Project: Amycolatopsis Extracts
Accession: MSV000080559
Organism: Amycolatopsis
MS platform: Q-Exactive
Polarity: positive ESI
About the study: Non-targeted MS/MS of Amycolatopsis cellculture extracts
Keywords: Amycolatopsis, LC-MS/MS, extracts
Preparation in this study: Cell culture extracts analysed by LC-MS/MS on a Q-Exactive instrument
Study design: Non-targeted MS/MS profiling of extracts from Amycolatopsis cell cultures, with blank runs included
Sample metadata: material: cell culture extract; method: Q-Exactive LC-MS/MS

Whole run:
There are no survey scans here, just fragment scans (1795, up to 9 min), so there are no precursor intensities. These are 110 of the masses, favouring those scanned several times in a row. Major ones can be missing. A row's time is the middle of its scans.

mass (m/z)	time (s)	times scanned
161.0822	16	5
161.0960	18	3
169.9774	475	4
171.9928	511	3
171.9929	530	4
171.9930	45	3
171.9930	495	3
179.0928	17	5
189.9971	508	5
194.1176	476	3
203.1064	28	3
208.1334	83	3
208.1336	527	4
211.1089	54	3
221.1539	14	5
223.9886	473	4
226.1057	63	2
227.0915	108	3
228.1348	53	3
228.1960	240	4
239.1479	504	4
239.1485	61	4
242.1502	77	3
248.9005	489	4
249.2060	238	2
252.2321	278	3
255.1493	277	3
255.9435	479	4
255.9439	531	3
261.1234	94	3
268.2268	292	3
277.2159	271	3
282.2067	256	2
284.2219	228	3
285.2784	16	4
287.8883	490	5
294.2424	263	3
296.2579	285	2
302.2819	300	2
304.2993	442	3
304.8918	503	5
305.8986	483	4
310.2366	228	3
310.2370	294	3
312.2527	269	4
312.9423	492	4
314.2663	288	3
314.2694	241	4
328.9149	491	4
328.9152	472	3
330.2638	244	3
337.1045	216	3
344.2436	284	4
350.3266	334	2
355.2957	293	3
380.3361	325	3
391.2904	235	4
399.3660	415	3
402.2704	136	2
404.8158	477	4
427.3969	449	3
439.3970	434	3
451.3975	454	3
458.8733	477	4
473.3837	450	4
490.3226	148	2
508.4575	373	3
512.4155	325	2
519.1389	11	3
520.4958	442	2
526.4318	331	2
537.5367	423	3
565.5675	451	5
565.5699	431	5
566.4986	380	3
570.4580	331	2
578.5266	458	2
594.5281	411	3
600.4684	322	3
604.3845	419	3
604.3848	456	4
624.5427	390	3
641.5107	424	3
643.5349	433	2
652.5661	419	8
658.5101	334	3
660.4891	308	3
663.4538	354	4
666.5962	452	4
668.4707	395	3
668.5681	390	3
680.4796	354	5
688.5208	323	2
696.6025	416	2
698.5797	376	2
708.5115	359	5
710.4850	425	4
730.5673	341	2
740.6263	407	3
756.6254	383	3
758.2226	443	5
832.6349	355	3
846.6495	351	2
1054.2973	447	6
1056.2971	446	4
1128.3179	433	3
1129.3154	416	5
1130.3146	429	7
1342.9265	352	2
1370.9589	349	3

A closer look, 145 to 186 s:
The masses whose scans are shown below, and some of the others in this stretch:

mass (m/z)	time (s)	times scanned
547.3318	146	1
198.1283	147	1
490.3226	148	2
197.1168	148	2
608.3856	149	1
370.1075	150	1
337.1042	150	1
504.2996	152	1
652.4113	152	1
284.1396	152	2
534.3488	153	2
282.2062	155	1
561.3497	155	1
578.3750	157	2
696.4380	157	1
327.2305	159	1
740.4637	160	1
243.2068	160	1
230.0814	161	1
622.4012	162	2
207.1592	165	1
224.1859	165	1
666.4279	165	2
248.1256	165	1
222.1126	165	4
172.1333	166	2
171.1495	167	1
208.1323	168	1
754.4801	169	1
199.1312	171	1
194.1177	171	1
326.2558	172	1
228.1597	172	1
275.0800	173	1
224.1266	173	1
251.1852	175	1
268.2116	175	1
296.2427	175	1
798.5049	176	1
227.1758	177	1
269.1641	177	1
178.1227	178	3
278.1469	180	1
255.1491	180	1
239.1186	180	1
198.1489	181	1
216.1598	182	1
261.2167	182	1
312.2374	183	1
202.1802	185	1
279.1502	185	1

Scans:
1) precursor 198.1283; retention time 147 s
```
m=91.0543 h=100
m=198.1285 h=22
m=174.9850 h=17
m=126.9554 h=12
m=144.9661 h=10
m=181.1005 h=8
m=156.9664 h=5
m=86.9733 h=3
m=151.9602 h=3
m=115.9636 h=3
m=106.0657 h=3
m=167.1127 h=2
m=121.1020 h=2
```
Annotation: Tentative composition C14H16N+. May be an in-source fragment. Confidence 0.51.
Peak assignments: 91.0543 = C7H7+; 181.1005 = C14H13+ (loss of NH3); 198.1285 = precursor

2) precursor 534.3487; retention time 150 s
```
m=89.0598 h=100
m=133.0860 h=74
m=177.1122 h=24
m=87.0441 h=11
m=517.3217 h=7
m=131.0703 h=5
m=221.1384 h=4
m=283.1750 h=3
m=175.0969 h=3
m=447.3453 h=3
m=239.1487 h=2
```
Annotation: Likely formula C23H48O12 ([M+NH4]+, ion C23H52NO12+). Confidence 0.99. Class: Organooxygen compounds.
Peak assignments: 87.0441 = C4H7O2+; 89.0598 = C4H9O2+; 131.0703 = C6H11O3+; 133.0860 = C6H13O3+; 177.1122 = C8H17O4+; 221.1384 = C10H21O5+; 517.3217 = C23H49O12+ (loss of NH3)

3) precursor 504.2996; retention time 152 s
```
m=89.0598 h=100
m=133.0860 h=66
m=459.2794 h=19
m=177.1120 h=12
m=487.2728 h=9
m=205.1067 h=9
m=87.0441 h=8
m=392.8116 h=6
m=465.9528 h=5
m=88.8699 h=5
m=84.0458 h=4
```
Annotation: Likely formula C21H42O12 ([M+NH4]+, ion C21H46NO12+). Confidence 0.97. Class: Carboxylic acids and derivatives.
Candidates for C21H42O12 [M+NH4]+, with the chance of each: 15% O=C(O)CCOCCOCCOCCOCCOCCOCCOCCOCCOCCO; 7% COC(=O)COCCOCCOCCOCCOCCOCCOCCOCCOCCO; 78% not listed
Peak assignments: 87.0441 = C4H7O2+; 89.0598 = C4H9O2+; 133.0860 = C6H13O3+; 177.1120 = C8H17O4+; 205.1067 = C9H17O5+; 459.2794 = C20H43O11+ (loss of CH3NO)

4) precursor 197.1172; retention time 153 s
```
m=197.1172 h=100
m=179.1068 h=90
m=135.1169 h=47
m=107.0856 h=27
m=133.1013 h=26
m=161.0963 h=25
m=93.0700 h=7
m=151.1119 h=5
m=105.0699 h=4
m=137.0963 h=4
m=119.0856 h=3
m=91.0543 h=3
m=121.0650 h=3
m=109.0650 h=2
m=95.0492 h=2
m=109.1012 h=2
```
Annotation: [M+H]+ of Loliolide (C11H16O3); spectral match. C1(C)(C)CC(O)CC2(C)OC(=O)C=C12. Belongs to Organoheterocyclic compounds > Benzofurans.
Peak assignments: 91.0543 = C7H7+; 93.0700 = C7H9+; 95.0492 = C6H7O+; 105.0699 = C8H9+ (loss of C3H8O3); 107.0856 = C8H11+ (loss of C3H6O3); 109.0650 = C7H9O+ (loss of C4H8O2); 109.1012 = C8H13+ (loss of C3H4O3); 119.0856 = C9H11+ (loss of C2H6O3); 121.0650 = C8H9O+ (loss of C3H8O2); 133.1013 = C10H13+ (loss of CH2O2 + H2O); 135.1169 = C10H15+ (loss of CH2O3); 137.0963 = C9H13O+ (loss of C2H4O2); 151.1119 = C10H15O+ (loss of CH2O2); 161.0963 = C11H13O+ (loss of 2 H2O); 179.1068 = C11H15O2+ (loss of H2O); 197.1172 = precursor

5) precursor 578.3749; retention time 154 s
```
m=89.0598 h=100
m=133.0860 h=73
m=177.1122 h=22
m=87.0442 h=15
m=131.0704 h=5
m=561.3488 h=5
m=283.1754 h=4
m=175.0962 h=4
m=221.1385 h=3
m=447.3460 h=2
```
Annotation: Likely formula C25H52O13 ([M+NH4]+, ion C25H56NO13+). Confidence 1.00. Class: Organooxygen compounds.
Peak assignments: 87.0442 = C4H7O2+; 89.0598 = C4H9O2+; 131.0704 = C6H11O3+; 133.0860 = C6H13O3+; 177.1122 = C8H17O4+; 561.3488 = C25H53O13+ (loss of NH3)

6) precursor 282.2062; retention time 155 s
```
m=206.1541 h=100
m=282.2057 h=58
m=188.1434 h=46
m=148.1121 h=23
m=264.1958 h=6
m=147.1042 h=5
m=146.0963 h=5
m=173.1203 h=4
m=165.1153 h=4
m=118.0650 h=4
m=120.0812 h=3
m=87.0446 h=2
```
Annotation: Likely formula C16H27NO3 ([M+H]+, ion C16H28NO3+). Confidence 0.99. Class: Benzene and substituted derivatives.
Peak assignments: 146.0963 = C10H12N+; 148.1121 = C10H14N+; 188.1434 = C13H18N+; 206.1541 = C13H20NO+ (loss of C3H8O2); 264.1958 = C16H26NO2+ (loss of H2O); 282.2057 = precursor

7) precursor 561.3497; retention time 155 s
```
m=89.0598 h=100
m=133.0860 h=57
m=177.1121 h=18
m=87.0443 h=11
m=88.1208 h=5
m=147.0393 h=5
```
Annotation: Elutes with scan 5, and the two masses fit one molecule, C25H52O13, as [M+NH4]+ there and [M+H]+ here. That would make the ion C25H53O13+.
Peak assignments: 87.0443 = C4H7O2+; 89.0598 = C4H9O2+; 133.0860 = C6H13O3+; 177.1121 = C8H17O4+

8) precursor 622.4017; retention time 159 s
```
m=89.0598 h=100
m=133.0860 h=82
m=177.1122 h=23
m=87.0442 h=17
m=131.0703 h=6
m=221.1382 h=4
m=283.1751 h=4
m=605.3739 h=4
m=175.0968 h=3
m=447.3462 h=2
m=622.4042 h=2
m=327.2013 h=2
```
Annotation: Likely formula C27H56O14 ([M+NH4]+, ion C27H60NO14+). Confidence 0.95. Class: Organooxygen compounds.
Peak assignments: 87.0442 = C4H7O2+; 89.0598 = C4H9O2+; 131.0703 = C6H11O3+; 133.0860 = C6H13O3+; 177.1122 = C8H17O4+; 221.1382 = C10H21O5+; 622.4042 = precursor

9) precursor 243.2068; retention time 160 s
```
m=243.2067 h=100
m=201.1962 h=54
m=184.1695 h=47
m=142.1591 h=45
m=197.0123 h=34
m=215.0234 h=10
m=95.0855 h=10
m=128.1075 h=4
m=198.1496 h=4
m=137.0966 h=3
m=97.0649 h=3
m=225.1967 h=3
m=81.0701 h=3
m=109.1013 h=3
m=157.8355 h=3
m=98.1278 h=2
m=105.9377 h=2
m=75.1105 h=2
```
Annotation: Likely formula C13H26N2O2 ([M+H]+, ion C13H27N2O2+). Confidence 0.96. Class: Carboxylic acids and derivatives.
Candidates for C13H26N2O2 [M+H]+, with the chance of each: 12% 11-acetamidoundecanamide, CC(=O)NCCCCCCCCCCC(N)=O; 88% not listed
Peak assignments: 81.0701 = C6H9+; 95.0855 = C7H11+; 97.0649 = C6H9O+; 109.1013 = C8H13+; 128.1075 = C7H14NO+; 142.1591 = C9H20N+; 184.1695 = C11H22NO+ (loss of C2H5NO); 198.1496 = C11H20NO2+ (loss of C2H7N); 201.1962 = C11H25N2O+ (loss of C2H2O); 225.1967 = C13H25N2O+ (loss of H2O); 243.2067 = precursor

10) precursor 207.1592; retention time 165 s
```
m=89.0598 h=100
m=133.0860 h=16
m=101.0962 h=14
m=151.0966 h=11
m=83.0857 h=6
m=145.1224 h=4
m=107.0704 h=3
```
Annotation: The ion is C10H23O4+. Confidence 1.00.
Peak assignments: 83.0857 = C6H11+; 89.0598 = C4H9O2+; 101.0962 = C6H13O+; 133.0860 = C6H13O3+ (loss of C4H10O); 145.1224 = C8H17O2+ (loss of C2H6O2); 151.0966 = C6H15O4+ (loss of C4H8)

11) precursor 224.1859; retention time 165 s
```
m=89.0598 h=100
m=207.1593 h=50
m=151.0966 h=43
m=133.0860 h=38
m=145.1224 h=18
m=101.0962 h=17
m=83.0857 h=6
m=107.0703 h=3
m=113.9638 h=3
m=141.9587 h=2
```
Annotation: C10H22O4, seen as [M+NH4]+; assigned to Triethylene glycol monobutyl ether, CCCCOCCOCCOCCO. Confidence 0.96. Class: Organooxygen compounds.
Candidates for C10H22O4 [M+NH4]+, with the chance of each: 96% Triethylene glycol monobutyl ether, CCCCOCCOCCOCCO; 4% not listed
Peak assignments: 83.0857 = C6H11+; 89.0598 = C4H9O2+; 101.0962 = C6H13O+; 145.1224 = C8H17O2+; 151.0966 = C6H15O4+ (loss of C4H11N); 207.1593 = C10H23O4+ (loss of NH3)

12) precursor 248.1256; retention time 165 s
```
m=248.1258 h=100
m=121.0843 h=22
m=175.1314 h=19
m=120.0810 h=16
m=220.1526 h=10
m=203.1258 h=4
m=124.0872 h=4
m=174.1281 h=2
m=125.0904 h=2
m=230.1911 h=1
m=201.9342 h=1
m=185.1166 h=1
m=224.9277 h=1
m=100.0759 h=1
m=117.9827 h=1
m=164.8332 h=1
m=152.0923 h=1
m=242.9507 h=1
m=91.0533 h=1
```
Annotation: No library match. Formula: undetermined. Fragments with one fitting formula: 124.0872 C6H10N3+, 120.0810 C8H10N+. Often a marker: 120.0810 (phenylalanine immonium); isomers are possible.

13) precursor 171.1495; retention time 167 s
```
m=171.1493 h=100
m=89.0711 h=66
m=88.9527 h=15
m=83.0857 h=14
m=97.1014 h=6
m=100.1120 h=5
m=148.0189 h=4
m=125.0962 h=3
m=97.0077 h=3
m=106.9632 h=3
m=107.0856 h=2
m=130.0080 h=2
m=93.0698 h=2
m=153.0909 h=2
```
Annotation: Likely formula C9H18N2O ([M+H]+, ion C9H19N2O+). Confidence 0.92.
Candidates for C9H18N2O [M+H]+, with the chance of each: 8% 2-amino-N-cyclohexylpropanamide, CC(N)C(=O)NC1CCCCC1; 4% 2-(methylamino)-N-(1-methylcyclopentyl)acetamide, CNCC(=O)NC1(C)CCCC1; 4% 1-Cyclohexyl-3-ethylurea, CCNC(=O)NC1CCCCC1; 84% not listed
Peak assignments: 83.0857 = C6H11+ (loss of C3H8N2O); 89.0711 = C3H9N2O+ (loss of C6H10); 97.1014 = C7H13+ (loss of C2H6N2O); 100.1120 = C6H14N+ (loss of C3H5NO); 125.0962 = C8H13O+ (loss of CH6N2); 171.1493 = precursor

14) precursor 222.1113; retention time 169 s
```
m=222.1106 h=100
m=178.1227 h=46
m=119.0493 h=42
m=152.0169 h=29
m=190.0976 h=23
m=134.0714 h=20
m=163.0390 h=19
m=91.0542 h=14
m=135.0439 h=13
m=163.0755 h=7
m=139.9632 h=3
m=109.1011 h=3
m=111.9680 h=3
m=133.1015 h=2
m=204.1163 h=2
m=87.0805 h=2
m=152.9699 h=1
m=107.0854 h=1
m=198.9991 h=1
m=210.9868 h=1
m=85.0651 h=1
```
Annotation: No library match. Formula: undetermined. Neutral losses: CO2 to 178.1227, C3H9N to 163.0390. Fragments with one fitting formula: 133.1015 C10H13+, 109.1011 C8H13+, 91.0542 C7H7+. Often a marker: 91.0542 (benzyl or tropylium); isomers are possible.

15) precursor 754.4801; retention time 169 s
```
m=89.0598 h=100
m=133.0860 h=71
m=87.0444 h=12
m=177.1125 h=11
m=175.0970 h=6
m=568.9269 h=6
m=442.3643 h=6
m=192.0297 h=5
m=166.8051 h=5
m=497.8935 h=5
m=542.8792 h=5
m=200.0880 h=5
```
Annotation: Tentatively OCCCOCCOCCOCCOCCOCCOCCOCCOCCOCCOCCOCCOCCOCCOCCOCCO or a related isomer (C33H68O17, [M+NH4]+). Confidence 0.51.
Peak assignments: 87.0444 = C4H7O2+; 89.0598 = C4H9O2+; 133.0860 = C6H13O3+; 175.0970 = C8H15O4+; 177.1125 = C8H17O4+; 192.0297 = C9H6NO4+

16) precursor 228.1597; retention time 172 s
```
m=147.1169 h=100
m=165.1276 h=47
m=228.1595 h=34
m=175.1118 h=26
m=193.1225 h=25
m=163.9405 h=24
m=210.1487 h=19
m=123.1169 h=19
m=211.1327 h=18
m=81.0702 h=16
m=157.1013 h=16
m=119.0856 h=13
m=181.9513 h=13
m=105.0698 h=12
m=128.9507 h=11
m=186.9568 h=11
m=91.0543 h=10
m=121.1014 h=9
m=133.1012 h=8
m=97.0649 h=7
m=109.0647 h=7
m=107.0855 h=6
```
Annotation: The ion is C12H22NO3+. Confidence 1.00.
Peak assignments: 81.0702 = C6H9+; 91.0543 = C7H7+; 97.0649 = C6H9O+; 105.0698 = C8H9+; 107.0855 = C8H11+; 109.0647 = C7H9O+; 119.0856 = C9H11+; 121.1014 = C9H13+; 123.1169 = C9H15+; 133.1012 = C10H13+; 147.1169 = C11H15+; 157.1013 = C12H13+; 165.1276 = C11H17O+ (loss of CH5NO2); 175.1118 = C12H15O+ (loss of 2 H2O + NH3); 193.1225 = C12H17O2+ (loss of H2O + NH3); 210.1487 = C12H20NO2+ (loss of H2O); 211.1327 = C12H19O3+ (loss of NH3); 228.1595 = precursor

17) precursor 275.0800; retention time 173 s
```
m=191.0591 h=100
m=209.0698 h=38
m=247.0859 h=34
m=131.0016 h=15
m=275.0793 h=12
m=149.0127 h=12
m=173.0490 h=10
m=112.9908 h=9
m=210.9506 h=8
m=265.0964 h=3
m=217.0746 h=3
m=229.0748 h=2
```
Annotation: Likely metal adduct ion. Confidence 0.70.

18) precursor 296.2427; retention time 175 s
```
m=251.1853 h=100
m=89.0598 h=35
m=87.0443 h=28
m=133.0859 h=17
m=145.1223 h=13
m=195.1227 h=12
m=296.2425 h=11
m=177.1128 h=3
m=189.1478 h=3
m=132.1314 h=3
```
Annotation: Likely formula C14H30O5 ([M+NH4]+, ion C14H34NO5+). Confidence 0.96.
Candidates for C14H30O5 [M+NH4]+, with the chance of each: 36% 1-[2-[2-[2-(2-ethoxyethoxy)ethoxy]ethoxy]ethoxy]butane, CCCCOCCOCCOCCOCCOCC; 64% not listed
Peak assignments: 87.0443 = C4H7O2+; 89.0598 = C4H9O2+; 133.0859 = C6H13O3+; 145.1223 = C8H17O2+; 195.1227 = C8H19O5+; 251.1853 = C12H27O5+ (loss of C2H7N); 296.2425 = precursor

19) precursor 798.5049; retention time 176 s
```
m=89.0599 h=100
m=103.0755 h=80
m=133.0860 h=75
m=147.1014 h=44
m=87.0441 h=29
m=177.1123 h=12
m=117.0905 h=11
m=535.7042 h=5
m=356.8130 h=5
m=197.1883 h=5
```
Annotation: Likely formula C35H72O18 ([M+NH4]+, ion C35H76NO18+). Confidence 0.93.
Candidates for C35H72O18 [M+NH4]+, with the chance of each: 45% COCCOCCOCCOCCOCCOCCOCCOCCOCCOCCOCCOCCOCCOCCOCCOCCOCCO; 4% COCCOCCOCCOCCOCC(COCCOCCOCCOCCOC)(COCCOCCOCCOCCOC)COCC(O)CO; 51% not listed
Peak assignments: 87.0441 = C4H7O2+; 89.0599 = C4H9O2+; 103.0755 = C5H11O2+; 117.0905 = C6H13O2+; 133.0860 = C6H13O3+; 147.1014 = C7H15O3+; 177.1123 = C8H17O4+

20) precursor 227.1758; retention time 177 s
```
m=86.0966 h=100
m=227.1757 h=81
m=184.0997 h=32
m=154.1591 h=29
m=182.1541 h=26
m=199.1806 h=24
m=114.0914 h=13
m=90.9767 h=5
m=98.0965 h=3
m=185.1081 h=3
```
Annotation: Likely formula C12H22N2O2 ([M+H]+, ion C12H23N2O2+). Confidence 0.97. Class: Carboxylic acids and derivatives.
Candidates, with the chance of each: 45% Cyclo(L-leucyl-leucyl), CC(C)CC1NC(=O)C(CC(C)C)NC1=O as [M+H]+; 8% Cyclo-(Leu-Ile), CCC(C)C1N=C(O)C(CC(C)C)N=C1O as [M+H]+; 5% cyclo(L-isoleucyl-isoleucyl), CCC(C)C1NC(=O)C(C(C)CC)NC1=O as [M+H]+; 4% Leucylleucine, CC(C)CC(N)C(=O)NC(CC(C)C)C(=O)O as [M+H-H2O]+; 38% not listed
Peak assignments: 86.0966 = C5H12N+; 114.0914 = C6H12NO+; 154.1591 = C10H20N+ (loss of C2H3NO2); 182.1541 = C11H20NO+ (loss of CH3NO); 199.1806 = C11H23N2O+ (loss of CO); 227.1757 = precursor

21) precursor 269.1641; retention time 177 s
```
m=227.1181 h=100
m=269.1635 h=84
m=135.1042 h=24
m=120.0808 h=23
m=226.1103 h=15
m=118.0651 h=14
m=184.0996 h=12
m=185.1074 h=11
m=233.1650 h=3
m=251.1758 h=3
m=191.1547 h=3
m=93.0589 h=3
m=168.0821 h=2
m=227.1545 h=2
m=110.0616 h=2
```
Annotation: Tentative composition C17H21N2O+. Confidence 0.64.
Candidates for C17H20N2O [M+H]+, with the chance of each: 20% CC(=O)Nc1ccc(N(c2ccccc2)C(C)C)cc1 (in silico); 80% not listed
Peak assignments: 118.0651 = C8H8N+; 120.0808 = C8H10N+; 135.1042 = C9H13N+•; 184.0996 = C12H12N2+•; 185.1074 = C12H13N2+ (loss of C5H8O); 226.1103 = C14H14N2O+•; 227.1181 = C14H15N2O+ (loss of C3H6); 269.1635 = precursor

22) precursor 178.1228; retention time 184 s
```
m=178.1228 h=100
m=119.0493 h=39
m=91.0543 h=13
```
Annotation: The ion is C11H16NO+. Confidence 1.00.
Candidates for C11H16NO [M]+, with the chance of each: 28% trimethyl(phenacyl)azanium, C[N+](C)(C)CC(=O)c1ccccc1; 18% (2-formylphenyl)methyl-trimethylazanium, C[N+](C)(C)Cc1ccccc1C=O; 13% [(E)-2-(4-hydroxyphenyl)ethenyl]-trimethylazanium, C[N+](C)(C)C=Cc1ccc(O)cc1; 5% trimethyl-(4-methylbenzoyl)azanium, Cc1ccc(C(=O)[N+](C)(C)C)cc1; 36% not listed
Peak assignments: 91.0543 = C7H7+ (loss of C4H9NO); 119.0493 = C8H7O+ (loss of C3H9N); 178.1228 = precursor

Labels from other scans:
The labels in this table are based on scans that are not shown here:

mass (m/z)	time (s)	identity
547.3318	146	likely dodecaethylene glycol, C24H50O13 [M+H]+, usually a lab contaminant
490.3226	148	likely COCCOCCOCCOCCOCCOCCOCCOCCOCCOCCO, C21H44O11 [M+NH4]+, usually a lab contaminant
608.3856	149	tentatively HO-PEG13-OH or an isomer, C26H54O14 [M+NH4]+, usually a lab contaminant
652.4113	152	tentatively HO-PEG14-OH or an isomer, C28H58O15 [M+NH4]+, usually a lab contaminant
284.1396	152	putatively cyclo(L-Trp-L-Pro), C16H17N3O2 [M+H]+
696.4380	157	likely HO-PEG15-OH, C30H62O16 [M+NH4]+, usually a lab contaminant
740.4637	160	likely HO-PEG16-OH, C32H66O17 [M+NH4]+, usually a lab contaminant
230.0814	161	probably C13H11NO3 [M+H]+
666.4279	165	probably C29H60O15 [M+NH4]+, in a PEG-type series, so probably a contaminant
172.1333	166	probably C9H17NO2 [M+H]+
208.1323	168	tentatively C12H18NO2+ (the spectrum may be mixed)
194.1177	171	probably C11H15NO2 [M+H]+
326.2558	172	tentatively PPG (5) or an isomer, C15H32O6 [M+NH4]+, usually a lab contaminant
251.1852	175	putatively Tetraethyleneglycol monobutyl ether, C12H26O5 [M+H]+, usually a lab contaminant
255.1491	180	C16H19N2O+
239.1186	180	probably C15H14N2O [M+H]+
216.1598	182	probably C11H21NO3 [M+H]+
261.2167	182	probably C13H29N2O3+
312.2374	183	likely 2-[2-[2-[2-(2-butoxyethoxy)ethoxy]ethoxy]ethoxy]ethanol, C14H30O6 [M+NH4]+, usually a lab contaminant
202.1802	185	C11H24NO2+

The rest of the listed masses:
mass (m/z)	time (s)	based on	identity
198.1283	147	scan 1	tentatively C14H16N+
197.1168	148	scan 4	putatively Loliolide, C11H16O3 [M+H]+
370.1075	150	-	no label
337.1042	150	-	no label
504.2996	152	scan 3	probably C21H42O12 [M+NH4]+
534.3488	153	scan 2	probably C23H48O12 [M+NH4]+, in a PEG-type series, so probably a contaminant
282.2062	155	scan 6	probably C16H27NO3 [M+H]+
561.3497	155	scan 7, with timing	probably [M+H]+ of the molecule that gives 578.3750 (C25H52O13), in a PEG-type series, so probably a contaminant
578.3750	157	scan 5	probably C25H52O13 [M+NH4]+, in a PEG-type series, so probably a contaminant
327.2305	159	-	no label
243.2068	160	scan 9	probably C13H26N2O2 [M+H]+
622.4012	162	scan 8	probably C27H56O14 [M+NH4]+, in a PEG-type series, so probably a contaminant
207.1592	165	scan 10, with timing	probably [M+H]+ of the molecule that gives 224.1859 (Triethylene glycol monobutyl ether), usually a lab contaminant
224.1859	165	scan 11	Triethylene glycol monobutyl ether, C10H22O4 [M+NH4]+, usually a lab contaminant
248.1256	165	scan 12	no label
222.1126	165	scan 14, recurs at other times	no label (perhaps background, or a peak's tail)
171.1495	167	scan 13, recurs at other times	probably C9H18N2O [M+H]+ (perhaps background, or a peak's tail)
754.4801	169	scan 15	tentatively OCCCOCCOCCOCCOCCOCCOCCOCCOCCOCCOCCOCCOCCOCCOCCOCCO or an isomer, C33H68O17 [M+NH4]+, usually a lab contaminant
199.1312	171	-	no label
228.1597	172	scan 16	C12H22NO3+
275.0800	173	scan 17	probably a metal adduct ion
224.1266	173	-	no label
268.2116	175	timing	probably [M+NH4]+ of the molecule that gives 251.1852 (putatively Tetraethyleneglycol monobutyl ether), usually a lab contaminant
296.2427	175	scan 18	probably C14H30O5 [M+NH4]+
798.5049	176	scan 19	probably C35H72O18 [M+NH4]+, in a PEG-type series, so probably a contaminant
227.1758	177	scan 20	probably C12H22N2O2 [M+H]+
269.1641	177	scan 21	tentatively C17H21N2O+
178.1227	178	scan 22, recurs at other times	C11H16NO+ (perhaps background, or a peak's tail)
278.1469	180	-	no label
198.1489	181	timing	probably [M+H-H2O]+ of the molecule that gives 216.1598 (C11H21NO3)
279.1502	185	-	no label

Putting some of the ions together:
- At 157 s, 2 masses probably come from one molecule, C25H52O13, in a PEG-type series, so probably a contaminant: 578.3750 [M+NH4]+ and 561.3497 [M+H]+.
- At 165 s, 2 masses probably come from one molecule, Triethylene glycol monobutyl ether (C10H22O4), usually a lab contaminant: 224.1859 [M+NH4]+ and 207.1592 [M+H]+.
- At 175 s, 2 masses probably come from one molecule, putatively Tetraethyleneglycol monobutyl ether (C12H26O5), usually a lab contaminant: 251.1852 [M+H]+ and 268.2116 [M+NH4]+.
- At 182 s, 2 masses probably come from one molecule, C11H21NO3: 216.1598 [M+H]+ and 198.1489 [M+H-H2O]+.